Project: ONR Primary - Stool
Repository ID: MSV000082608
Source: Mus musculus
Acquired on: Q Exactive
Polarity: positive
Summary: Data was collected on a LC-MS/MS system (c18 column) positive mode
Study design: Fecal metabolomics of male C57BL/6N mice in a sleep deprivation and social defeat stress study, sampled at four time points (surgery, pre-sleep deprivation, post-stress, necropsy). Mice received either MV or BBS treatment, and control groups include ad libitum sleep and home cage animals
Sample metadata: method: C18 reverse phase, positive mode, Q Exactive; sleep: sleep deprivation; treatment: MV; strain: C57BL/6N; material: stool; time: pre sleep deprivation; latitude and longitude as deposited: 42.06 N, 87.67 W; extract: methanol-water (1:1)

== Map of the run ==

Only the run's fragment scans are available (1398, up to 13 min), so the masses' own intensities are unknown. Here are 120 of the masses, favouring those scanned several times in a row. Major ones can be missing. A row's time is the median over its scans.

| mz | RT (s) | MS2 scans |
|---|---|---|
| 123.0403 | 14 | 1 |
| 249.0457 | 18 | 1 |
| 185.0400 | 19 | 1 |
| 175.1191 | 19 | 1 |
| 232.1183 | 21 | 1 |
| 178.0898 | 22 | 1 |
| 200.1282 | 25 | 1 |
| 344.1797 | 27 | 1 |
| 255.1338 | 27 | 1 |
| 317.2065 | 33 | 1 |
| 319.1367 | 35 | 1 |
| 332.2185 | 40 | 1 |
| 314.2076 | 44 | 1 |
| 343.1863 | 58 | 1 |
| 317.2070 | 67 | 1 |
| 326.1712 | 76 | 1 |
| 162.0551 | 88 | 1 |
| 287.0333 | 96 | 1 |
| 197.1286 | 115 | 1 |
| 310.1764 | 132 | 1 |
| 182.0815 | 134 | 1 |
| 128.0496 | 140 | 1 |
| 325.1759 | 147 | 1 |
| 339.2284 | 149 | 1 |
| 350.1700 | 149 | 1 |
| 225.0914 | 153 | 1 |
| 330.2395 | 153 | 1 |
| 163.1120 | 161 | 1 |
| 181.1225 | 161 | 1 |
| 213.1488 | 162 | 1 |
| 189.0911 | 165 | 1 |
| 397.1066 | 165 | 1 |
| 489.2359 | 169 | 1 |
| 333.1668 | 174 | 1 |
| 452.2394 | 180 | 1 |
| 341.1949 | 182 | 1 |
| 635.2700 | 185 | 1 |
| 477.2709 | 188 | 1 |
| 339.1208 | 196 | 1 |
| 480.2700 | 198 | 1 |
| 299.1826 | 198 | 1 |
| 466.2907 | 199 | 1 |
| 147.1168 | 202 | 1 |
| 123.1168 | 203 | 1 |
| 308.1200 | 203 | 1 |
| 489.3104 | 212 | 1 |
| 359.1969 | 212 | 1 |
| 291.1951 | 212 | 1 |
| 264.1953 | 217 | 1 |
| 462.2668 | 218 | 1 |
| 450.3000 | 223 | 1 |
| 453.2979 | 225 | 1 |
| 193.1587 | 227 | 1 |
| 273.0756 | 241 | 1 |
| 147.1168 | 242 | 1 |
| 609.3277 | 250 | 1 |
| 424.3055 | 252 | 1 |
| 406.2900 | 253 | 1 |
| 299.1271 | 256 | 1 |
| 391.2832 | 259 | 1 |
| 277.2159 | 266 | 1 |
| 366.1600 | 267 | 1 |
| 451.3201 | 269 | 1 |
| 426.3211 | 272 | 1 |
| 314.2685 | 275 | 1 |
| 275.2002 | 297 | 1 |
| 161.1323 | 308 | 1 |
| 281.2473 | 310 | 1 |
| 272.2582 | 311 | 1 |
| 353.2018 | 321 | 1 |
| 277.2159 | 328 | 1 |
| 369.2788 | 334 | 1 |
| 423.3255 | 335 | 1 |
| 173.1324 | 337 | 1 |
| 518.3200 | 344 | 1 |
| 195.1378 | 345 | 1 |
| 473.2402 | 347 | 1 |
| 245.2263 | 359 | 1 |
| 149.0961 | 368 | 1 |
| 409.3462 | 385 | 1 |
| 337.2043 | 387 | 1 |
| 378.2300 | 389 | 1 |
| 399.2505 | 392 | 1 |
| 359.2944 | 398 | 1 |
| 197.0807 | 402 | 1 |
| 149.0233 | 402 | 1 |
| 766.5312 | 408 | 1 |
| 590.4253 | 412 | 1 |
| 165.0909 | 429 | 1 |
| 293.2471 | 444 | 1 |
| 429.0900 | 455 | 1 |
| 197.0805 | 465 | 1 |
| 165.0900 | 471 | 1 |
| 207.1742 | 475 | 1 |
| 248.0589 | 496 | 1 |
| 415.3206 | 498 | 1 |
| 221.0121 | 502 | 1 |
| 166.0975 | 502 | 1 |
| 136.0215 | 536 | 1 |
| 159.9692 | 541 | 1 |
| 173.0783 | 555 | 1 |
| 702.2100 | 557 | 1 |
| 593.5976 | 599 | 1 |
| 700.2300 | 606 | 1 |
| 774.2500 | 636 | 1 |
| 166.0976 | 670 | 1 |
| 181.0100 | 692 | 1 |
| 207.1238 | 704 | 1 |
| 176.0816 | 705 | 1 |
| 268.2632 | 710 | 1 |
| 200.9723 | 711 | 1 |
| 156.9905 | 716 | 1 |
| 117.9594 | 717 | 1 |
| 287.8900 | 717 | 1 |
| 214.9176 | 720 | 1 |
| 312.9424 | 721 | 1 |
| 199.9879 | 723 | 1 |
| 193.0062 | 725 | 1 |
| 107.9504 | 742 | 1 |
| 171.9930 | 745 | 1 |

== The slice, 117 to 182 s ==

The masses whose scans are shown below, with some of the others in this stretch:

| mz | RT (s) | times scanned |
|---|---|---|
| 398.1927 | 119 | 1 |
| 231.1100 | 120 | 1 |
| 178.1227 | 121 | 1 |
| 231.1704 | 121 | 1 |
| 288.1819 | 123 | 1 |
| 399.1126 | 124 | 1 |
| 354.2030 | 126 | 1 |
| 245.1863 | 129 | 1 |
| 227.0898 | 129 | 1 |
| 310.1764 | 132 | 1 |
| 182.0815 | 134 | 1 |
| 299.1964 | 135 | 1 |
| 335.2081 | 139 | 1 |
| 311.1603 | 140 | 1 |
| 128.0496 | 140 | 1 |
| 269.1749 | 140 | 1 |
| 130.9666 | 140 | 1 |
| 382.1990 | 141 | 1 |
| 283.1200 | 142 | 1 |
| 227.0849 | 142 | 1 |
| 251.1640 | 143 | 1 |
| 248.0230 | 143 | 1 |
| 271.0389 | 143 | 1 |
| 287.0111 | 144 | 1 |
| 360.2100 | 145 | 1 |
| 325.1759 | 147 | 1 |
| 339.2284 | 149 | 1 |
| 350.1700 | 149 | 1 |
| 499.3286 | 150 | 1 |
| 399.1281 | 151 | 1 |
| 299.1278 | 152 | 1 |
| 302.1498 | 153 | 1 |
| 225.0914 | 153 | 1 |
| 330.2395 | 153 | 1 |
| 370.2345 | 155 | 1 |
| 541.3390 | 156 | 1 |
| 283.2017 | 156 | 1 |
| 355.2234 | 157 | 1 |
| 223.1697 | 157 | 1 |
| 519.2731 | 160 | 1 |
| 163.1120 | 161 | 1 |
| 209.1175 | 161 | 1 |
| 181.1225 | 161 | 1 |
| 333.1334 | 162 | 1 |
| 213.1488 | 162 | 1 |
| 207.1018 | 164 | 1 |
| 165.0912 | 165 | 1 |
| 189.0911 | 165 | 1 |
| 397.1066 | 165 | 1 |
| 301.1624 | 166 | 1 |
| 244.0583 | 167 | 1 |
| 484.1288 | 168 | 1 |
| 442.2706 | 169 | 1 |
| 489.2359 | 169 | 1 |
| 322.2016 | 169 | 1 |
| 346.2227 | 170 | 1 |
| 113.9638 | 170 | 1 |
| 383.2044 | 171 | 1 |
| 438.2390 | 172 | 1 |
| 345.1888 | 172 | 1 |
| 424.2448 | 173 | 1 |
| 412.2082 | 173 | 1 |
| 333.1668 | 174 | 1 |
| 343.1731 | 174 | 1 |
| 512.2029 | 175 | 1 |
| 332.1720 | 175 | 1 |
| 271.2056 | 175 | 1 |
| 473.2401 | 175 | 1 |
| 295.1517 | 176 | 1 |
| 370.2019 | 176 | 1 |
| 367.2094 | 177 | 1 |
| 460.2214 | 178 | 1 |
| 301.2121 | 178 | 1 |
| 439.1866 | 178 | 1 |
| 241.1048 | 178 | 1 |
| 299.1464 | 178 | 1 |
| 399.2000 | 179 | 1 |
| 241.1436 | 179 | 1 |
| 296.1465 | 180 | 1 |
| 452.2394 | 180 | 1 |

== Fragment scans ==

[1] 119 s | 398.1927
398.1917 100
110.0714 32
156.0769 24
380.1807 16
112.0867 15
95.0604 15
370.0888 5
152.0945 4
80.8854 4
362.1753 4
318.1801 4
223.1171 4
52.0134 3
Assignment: Ion C18H28N3O7+, likely [M+H]+ of C18H27N3O7; structure open. A better scan would help confirm this.
Peaks: m/z 95.0604 C5H7N2+; m/z 110.0714 C5H8N3+; m/z 112.0867 C5H10N3+; m/z 152.0945 C8H12N2O+•; m/z 156.0769 C6H10N3O2+; m/z 223.1171 C9H19O6+; m/z 318.1801 C17H24N3O3+; m/z 380.1807 C18H26N3O6+; m/z 398.1917 C18H28N3O7+ (precursor)

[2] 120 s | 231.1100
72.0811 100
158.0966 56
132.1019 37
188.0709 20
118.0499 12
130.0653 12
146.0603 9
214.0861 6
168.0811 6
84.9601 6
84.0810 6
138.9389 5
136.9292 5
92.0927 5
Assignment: Low-mass fragments fit 132.1019 C6H14NO2+, 118.0499 C4H8NO3+, 84.0810 C5H10N+, 72.0811 C4H10N+.

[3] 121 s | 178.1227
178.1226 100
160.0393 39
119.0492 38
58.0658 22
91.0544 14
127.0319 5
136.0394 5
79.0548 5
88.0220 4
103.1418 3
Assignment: Ion C11H16NO+, likely [M+H]+ of C11H15NO; structure open.
Peaks: m/z 58.0658 C3H8N+; m/z 79.0548 C6H7+; m/z 91.0544 C7H7+; m/z 119.0492 C8H7O+; m/z 178.1226 C11H16NO+ (precursor)

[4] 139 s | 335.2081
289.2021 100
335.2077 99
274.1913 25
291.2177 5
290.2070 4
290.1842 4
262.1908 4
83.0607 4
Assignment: Precursor loses CH2O2 to 289.2021. Tentative formulas, best first: C17H27N4O3+ 0.75. Top candidate: [M+H]+ of C17H26N4O3. If C17H27N4O3+: fragments: 291.2177 C16H27N4O+, 289.2021 C16H25N4O+, 274.1913 C16H24N3O+, 262.1908 C15H24N3O+.

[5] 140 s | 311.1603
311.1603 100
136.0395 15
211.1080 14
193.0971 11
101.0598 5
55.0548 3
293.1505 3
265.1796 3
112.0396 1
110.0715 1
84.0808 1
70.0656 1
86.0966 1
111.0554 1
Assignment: Tentative composition C15H23N2O5+. A better scan would help confirm this.
Peaks: m/z 55.0548 C4H7+; m/z 70.0656 C4H8N+; m/z 84.0808 C5H10N+; m/z 86.0966 C5H12N+; m/z 101.0598 C5H9O2+; m/z 111.0554 C5H7N2O+; m/z 112.0396 C5H6NO2+; m/z 136.0395 C7H6NO2+; m/z 193.0971 C10H13N2O2+; m/z 211.1080 C10H15N2O3+; m/z 293.1505 C15H21N2O4+; m/z 311.1603 C15H23N2O5+ (precursor)

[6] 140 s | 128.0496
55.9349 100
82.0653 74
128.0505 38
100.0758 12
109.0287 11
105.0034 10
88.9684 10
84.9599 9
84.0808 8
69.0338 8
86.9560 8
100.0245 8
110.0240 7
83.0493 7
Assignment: Tentative composition C9H6N+. This ion alone may not settle the call.

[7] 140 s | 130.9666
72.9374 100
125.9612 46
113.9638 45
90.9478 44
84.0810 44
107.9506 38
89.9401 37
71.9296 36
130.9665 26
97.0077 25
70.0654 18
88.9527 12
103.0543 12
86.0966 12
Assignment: Likely inorganic or metal-containing ion.

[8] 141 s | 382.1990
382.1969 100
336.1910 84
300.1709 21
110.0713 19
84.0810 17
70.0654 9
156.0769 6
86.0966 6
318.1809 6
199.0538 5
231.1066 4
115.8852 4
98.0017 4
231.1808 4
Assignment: Low-mass fragments fit 156.0769 C6H10N3O2+, 110.0713 C5H8N3+, 86.0966 C5H12N+, 84.0810 C5H10N+, 70.0654 C4H8N+. Possible markers: 110.0713 (histidine immonium), 84.0810 (lysine or pipecolate immonium). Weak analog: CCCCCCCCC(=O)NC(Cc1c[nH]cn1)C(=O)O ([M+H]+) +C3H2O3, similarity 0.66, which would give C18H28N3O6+.

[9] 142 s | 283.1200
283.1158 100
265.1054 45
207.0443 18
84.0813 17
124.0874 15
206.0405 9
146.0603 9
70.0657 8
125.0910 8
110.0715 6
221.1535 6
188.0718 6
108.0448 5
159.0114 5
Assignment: Low-mass fragments fit 110.0715 C5H8N3+, 108.0448 C6H6NO+, 84.0813 C5H10N+, 70.0657 C4H8N+. Possible markers: 84.0813 (lysine or pipecolate immonium), 70.0657 (proline immonium).

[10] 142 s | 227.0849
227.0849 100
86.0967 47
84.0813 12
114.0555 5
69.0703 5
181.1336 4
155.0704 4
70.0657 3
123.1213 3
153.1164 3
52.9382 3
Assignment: Ion C10H15N2O2S+, likely [M+H]+ of C10H14N2O2S; structure open. A better scan would help confirm this.
Peaks: m/z 69.0703 C5H9+; m/z 70.0657 C4H8N+; m/z 84.0813 C5H10N+; m/z 86.0967 C5H12N+; m/z 114.0555 C5H8NO2+; m/z 227.0849 C10H15N2O2S+ (precursor)

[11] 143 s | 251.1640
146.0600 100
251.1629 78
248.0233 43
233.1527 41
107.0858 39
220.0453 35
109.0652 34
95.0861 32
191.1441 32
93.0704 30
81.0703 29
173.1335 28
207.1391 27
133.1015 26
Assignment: Ion formula C15H23O3+; adduct and structure open.
Peaks: m/z 81.0703 C6H9+; m/z 93.0704 C7H9+; m/z 95.0861 C7H11+; m/z 107.0858 C8H11+; m/z 109.0652 C7H9O+; m/z 133.1015 C10H13+; m/z 173.1335 C13H17+; m/z 191.1441 C13H19O+; m/z 233.1527 C15H21O2+; m/z 251.1629 C15H23O3+ (precursor)

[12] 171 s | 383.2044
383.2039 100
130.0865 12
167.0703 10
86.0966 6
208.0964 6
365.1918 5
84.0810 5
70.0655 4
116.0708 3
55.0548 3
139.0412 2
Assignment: Low-mass fragments fit 130.0865 C6H12NO2+, 116.0708 C5H10NO2+, 86.0966 C5H12N+, 84.0810 C5H10N+, 70.0655 C4H8N+, 55.0548 C4H7+. Possible markers: 86.0966 (leucine or isoleucine immonium), 84.0810 (lysine or pipecolate immonium), 70.0655 (proline immonium). Tentative formulas, best first: C14H32N4O6P+ 0.08.

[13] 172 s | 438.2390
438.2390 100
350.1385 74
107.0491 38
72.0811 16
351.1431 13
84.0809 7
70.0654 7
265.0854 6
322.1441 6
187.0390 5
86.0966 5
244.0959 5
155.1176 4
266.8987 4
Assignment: [M+H]+ of C25H31N3O4; a weak lead is Lunarine, O=C1CCC23C=CC(=O)NCCCCNCCCNC(=O)C=Cc4ccc(c2c4)OC3C1 or something close to it.
Peaks: m/z 70.0654 C4H8N+; m/z 72.0811 C4H10N+; m/z 84.0809 C5H10N+; m/z 86.0966 C5H12N+; m/z 107.0491 C7H7O+; m/z 155.1176 C8H15N2O+; m/z 187.0390 C11H7O3+; m/z 244.0959 C14H14NO3+; m/z 265.0854 C17H13O3+; m/z 322.1441 C20H20NO3+; m/z 350.1385 C21H20NO4+; m/z 438.2390 C25H32N3O4+ (precursor)
Ranked candidates for C25H31N3O4 [M+H]+: Lunarine, O=C1CCC23C=CC(=O)NCCCCNCCCNC(=O)C=Cc4ccc(c2c4)OC3C1 0.38; something else 0.62

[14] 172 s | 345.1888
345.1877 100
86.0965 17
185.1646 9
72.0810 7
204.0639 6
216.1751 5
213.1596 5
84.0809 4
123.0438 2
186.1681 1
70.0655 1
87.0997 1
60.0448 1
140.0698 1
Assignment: Low-mass fragments fit 123.0438 C7H7O2+, 86.0965 C5H12N+, 84.0809 C5H10N+, 72.0810 C4H10N+, 70.0655 C4H8N+, 60.0448 C2H6NO+. Possible markers: 86.0965 (leucine or isoleucine immonium), 84.0809 (lysine or pipecolate immonium).

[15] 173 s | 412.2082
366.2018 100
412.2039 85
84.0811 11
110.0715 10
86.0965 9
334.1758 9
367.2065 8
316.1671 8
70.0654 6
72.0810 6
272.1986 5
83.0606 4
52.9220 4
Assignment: Precursor loses CH2O2 to 366.2018. Tentative formulas, best first: C19H30N3O7+ 0.83. Top candidate: [M+H]+ of C19H29N3O7. If C19H30N3O7+: peaks explained: 366.2018 C18H28N3O5+, 334.1758 C17H24N3O4+, 110.0715 C5H8N3+, 86.0965 C5H12N+, 84.0811 C5H10N+, 83.0606 C4H7N2+, 72.0810 C4H10N+, 70.0654 C4H8N+.

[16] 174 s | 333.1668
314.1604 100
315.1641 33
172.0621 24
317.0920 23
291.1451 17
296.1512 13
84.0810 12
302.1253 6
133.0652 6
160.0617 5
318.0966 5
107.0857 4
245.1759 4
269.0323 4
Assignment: Tentative composition C15H21N6O3+. A better scan would help confirm this.

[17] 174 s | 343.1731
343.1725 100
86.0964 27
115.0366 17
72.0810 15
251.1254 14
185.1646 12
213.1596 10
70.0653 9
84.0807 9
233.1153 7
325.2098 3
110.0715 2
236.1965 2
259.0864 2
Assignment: Low-mass fragments fit 110.0715 C5H8N3+, 86.0964 C5H12N+, 84.0807 C5H10N+, 72.0810 C4H10N+, 70.0653 C4H8N+. Possible markers: 86.0964 (leucine or isoleucine immonium), 84.0807 (lysine or pipecolate immonium), 70.0653 (proline immonium).

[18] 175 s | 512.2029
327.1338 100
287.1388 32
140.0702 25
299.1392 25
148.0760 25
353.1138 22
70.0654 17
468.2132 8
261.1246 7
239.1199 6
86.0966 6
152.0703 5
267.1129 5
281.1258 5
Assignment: Tentative composition C26H30N3O8+.
Peaks: m/z 70.0654 C4H8N+; m/z 86.0966 C5H12N+; m/z 140.0702 C7H10NO2+; m/z 148.0760 C9H10NO+; m/z 152.0703 C8H10NO2+; m/z 267.1129 C16H15N2O2+; m/z 287.1388 C16H19N2O3+; m/z 299.1392 C17H19N2O3+; m/z 327.1338 C18H19N2O4+; m/z 353.1138 C19H17N2O5+; m/z 468.2132 C25H30N3O6+

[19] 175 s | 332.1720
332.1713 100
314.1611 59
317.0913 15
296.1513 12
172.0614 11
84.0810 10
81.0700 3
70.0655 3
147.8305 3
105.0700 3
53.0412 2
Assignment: Precursor loses H2O to 314.1611, 2 H2O to 296.1513. Low-mass fragments fit 84.0810 C5H10N+, 81.0700 C6H9+, 70.0655 C4H8N+. Possible markers: 84.0810 (lysine or pipecolate immonium).

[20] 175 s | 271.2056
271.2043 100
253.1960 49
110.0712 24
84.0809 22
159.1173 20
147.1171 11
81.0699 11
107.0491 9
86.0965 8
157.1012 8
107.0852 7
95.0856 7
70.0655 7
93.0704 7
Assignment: Precursor loses H2O to 253.1960. Low-mass fragments fit 159.1173 C12H15+, 157.1012 C12H13+, 147.1171 C11H15+, 107.0852 C8H11+, 107.0491 C7H7O+, 95.0856 C7H11+, 93.0704 C7H9+, 81.0699 C6H9+, 70.0655 C4H8N+.

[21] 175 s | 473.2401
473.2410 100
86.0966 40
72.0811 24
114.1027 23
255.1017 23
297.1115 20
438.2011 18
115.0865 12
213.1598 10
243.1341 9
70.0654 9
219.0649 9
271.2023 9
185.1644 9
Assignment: Ion C24H33N4O6+, likely [M+H]+ of C24H32N4O6; structure open. A better scan would help confirm this.
Peaks: m/z 70.0654 C4H8N+; m/z 72.0811 C4H10N+; m/z 86.0966 C5H12N+; m/z 114.1027 C5H12N3+; m/z 115.0865 C5H11N2O+; m/z 185.1644 C10H21N2O+; m/z 213.1598 C11H21N2O2+; m/z 219.0649 C12H11O4+; m/z 243.1341 C11H19N2O4+; m/z 255.1017 C16H15O3+; m/z 271.2023 C14H27N2O3+; m/z 297.1115 C18H17O4+; m/z 438.2011 C24H28N3O5+; m/z 473.2410 C24H33N4O6+ (precursor)

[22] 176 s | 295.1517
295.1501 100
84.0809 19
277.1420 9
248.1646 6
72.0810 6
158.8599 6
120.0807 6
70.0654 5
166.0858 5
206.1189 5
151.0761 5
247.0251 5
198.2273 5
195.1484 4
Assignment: Precursor loses H2O to 277.1420. Low-mass fragments fit 120.0807 C8H10N+, 84.0809 C5H10N+, 72.0810 C4H10N+, 70.0654 C4H8N+. Possible markers: 120.0807 (phenylalanine immonium), 84.0809 (lysine or pipecolate immonium), 70.0654 (proline immonium).

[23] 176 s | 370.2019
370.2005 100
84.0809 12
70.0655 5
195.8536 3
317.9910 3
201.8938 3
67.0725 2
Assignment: Low-mass fragments fit 84.0809 C5H10N+, 70.0655 C4H8N+. Possible markers: 84.0809 (lysine or pipecolate immonium), 70.0655 (proline immonium). Tentative formulas, best first: C22H28NO4+ 0.22.

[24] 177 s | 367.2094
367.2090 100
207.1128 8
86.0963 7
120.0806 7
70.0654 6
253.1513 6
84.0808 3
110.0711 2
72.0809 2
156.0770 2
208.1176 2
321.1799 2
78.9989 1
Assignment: Low-mass fragments fit 156.0770 C6H10N3O2+, 120.0806 C8H10N+, 110.0711 C5H8N3+, 86.0963 C5H12N+, 84.0808 C5H10N+, 72.0809 C4H10N+, 70.0654 C4H8N+. Possible markers: 120.0806 (phenylalanine immonium), 110.0711 (histidine immonium), 86.0963 (leucine or isoleucine immonium).

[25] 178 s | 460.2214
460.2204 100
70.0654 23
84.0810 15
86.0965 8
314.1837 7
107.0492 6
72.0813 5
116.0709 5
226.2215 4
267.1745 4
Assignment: Tentative composition C25H31N3NaO4+. A better scan would help confirm this.
Peaks: m/z 70.0654 C4H8N+; m/z 72.0813 C4H10N+; m/z 84.0810 C5H10N+; m/z 86.0965 C5H12N+; m/z 107.0492 C7H7O+; m/z 116.0709 C5H10NO2+; m/z 267.1745 C19H23O+; m/z 314.1837 C16H25N3NaO2+; m/z 460.2204 C25H31N3NaO4+ (precursor)
Ranked candidates for C25H31N3O4 [M+Na]+: Dicoumaroyl Spermidine, O=C(C=Cc1ccc(O)cc1)NCCCCNCCCNC(=O)C=Cc1ccc(O)cc1 0.10; O=C1CC(c2ccc(O)cc2)NCCCN(C(=O)C=Cc2ccc(O)cc2)CCCCN1 0.09; Lunarine, O=C1CCC23C=CC(=O)NCCCCNCCCNC(=O)C=Cc4ccc(c2c4)OC3C1 0.06; something else 0.75

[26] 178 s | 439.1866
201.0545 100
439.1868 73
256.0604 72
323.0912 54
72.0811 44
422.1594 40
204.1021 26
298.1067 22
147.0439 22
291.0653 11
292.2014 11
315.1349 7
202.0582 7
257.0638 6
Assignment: Ion C24H27N2O6+, likely [M+H]+ of C24H26N2O6; structure open.
Peaks: m/z 72.0811 C4H10N+; m/z 147.0439 C9H7O2+; m/z 201.0545 C12H9O3+; m/z 204.1021 C12H14NO2+; m/z 256.0604 C14H10NO4+; m/z 291.0653 C18H11O4+; m/z 298.1067 C17H16NO4+; m/z 315.1349 C17H19N2O4+; m/z 323.0912 C19H15O5+; m/z 422.1594 C24H24NO6+; m/z 439.1868 C24H27N2O6+ (precursor)

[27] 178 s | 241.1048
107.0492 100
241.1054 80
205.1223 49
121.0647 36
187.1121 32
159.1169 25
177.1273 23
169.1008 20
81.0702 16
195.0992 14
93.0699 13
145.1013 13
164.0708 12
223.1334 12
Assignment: Tentative composition C10H18NaO5+. This ion alone may not settle the call.
Peaks: m/z 81.0702 C6H9+; m/z 93.0699 C7H9+; m/z 107.0492 C7H7O+; m/z 121.0647 C8H9O+; m/z 195.0992 C9H16NaO3+; m/z 241.1054 C10H18NaO5+ (precursor)

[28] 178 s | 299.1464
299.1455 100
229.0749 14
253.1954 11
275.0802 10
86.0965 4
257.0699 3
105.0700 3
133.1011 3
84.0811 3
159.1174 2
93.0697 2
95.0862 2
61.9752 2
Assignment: Low-mass fragments fit 159.1174 C12H15+, 133.1011 C10H13+, 105.0700 C8H9+, 95.0862 C7H11+, 93.0697 C7H9+, 86.0965 C5H12N+, 84.0811 C5H10N+. Possible markers: 86.0965 (leucine or isoleucine immonium), 84.0811 (lysine or pipecolate immonium).

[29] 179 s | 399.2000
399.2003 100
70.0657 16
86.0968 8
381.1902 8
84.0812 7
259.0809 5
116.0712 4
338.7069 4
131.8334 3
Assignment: Precursor loses H2O to 381.1902. Low-mass fragments fit 116.0712 C5H10NO2+, 86.0968 C5H12N+, 84.0812 C5H10N+, 70.0657 C4H8N+. Possible markers: 86.0968 (leucine or isoleucine immonium), 84.0812 (lysine or pipecolate immonium), 70.0657 (proline immonium). Tentative formulas, best first: C19H28N4NaO4+ 0.14.

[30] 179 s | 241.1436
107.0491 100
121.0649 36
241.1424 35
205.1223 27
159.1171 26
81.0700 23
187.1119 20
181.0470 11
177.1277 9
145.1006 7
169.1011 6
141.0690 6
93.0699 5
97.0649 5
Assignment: Ion C13H21O4+, likely [M+H]+ of C13H20O4; structure open.
Peaks: m/z 81.0700 C6H9+; m/z 93.0699 C7H9+; m/z 97.0649 C6H9O+; m/z 107.0491 C7H7O+; m/z 121.0649 C8H9O+; m/z 141.0690 C11H9+; m/z 145.1006 C11H13+; m/z 159.1171 C12H15+; m/z 169.1011 C13H13+; m/z 177.1277 C12H17O+; m/z 187.1119 C13H15O+; m/z 205.1223 C13H17O2+; m/z 241.1424 C13H21O4+ (precursor)

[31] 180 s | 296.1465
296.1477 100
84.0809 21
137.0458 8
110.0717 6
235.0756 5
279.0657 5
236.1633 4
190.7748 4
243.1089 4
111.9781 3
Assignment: Tentative composition C19H22NS+. A better scan would help confirm this.

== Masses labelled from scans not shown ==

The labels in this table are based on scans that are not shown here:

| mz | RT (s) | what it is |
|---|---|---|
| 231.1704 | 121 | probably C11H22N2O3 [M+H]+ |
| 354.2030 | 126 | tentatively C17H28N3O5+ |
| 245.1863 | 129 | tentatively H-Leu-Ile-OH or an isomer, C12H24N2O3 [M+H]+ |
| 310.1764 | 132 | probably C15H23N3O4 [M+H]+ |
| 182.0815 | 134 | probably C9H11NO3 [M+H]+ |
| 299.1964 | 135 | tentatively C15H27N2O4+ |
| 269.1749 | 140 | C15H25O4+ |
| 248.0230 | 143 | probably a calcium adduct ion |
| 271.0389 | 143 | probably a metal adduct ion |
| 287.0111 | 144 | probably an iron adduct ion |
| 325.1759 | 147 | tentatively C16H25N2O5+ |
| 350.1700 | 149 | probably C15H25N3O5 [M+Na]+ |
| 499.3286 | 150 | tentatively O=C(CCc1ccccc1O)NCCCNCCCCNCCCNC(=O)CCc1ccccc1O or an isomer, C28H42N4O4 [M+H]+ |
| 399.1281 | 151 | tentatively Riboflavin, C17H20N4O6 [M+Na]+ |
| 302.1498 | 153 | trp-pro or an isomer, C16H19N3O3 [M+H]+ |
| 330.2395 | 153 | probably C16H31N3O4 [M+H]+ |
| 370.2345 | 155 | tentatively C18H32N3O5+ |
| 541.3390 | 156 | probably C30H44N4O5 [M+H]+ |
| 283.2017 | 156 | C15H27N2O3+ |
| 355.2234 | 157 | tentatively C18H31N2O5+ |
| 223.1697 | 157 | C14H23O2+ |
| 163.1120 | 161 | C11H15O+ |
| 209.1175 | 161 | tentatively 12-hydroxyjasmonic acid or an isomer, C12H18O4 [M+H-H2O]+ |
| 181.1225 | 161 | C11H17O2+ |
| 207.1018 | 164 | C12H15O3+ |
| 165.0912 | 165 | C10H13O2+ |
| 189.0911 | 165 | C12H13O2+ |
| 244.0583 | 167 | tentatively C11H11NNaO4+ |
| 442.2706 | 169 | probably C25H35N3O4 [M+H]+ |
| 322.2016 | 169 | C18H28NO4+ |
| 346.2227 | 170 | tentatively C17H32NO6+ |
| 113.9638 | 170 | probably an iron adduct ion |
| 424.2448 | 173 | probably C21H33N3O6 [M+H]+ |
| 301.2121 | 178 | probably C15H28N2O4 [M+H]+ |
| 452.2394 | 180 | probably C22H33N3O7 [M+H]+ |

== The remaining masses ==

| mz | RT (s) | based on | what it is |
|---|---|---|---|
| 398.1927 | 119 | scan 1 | probably C18H27N3O7 [M+H]+ |
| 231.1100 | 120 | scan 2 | unlabelled |
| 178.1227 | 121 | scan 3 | probably C11H15NO [M+H]+ |
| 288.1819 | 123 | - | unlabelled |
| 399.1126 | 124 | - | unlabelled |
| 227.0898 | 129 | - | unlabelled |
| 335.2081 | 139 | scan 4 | unlabelled |
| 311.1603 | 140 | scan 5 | tentatively C15H23N2O5+ |
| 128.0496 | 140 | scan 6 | tentatively C9H6N+ |
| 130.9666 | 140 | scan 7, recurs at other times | probably an inorganic or metal-containing ion (perhaps background, or a peak's tail) |
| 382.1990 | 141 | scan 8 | unlabelled |
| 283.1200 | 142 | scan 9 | unlabelled |
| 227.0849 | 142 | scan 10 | probably C10H14N2O2S [M+H]+ |
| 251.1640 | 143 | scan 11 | C15H23O3+ |
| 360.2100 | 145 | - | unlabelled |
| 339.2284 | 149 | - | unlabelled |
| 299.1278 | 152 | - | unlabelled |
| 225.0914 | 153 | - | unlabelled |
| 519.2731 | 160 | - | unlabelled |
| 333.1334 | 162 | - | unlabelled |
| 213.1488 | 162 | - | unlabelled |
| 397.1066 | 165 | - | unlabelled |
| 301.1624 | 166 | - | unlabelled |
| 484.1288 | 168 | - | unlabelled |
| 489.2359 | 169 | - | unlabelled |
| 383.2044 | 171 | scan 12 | unlabelled |
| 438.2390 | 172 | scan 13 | tentatively Lunarine or an isomer, C25H31N3O4 [M+H]+ |
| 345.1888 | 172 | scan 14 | unlabelled |
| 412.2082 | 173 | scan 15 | unlabelled |
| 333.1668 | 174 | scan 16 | tentatively C15H21N6O3+ |
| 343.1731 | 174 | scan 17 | unlabelled |
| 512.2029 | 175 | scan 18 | tentatively C26H30N3O8+ |
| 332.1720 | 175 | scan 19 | unlabelled |
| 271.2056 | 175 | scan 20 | unlabelled |
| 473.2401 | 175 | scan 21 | probably C24H32N4O6 [M+H]+ |
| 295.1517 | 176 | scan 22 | unlabelled |
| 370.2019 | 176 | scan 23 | unlabelled |
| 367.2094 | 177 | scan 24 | unlabelled |
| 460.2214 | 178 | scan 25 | tentatively C25H31N3NaO4+ |
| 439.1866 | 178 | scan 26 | probably C24H26N2O6 [M+H]+ |
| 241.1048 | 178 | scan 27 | tentatively C10H18NaO5+ |
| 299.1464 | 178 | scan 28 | unlabelled |
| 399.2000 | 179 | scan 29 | unlabelled |
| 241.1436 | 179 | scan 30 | probably C13H20O4 [M+H]+ |
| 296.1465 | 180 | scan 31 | tentatively C19H22NS+ |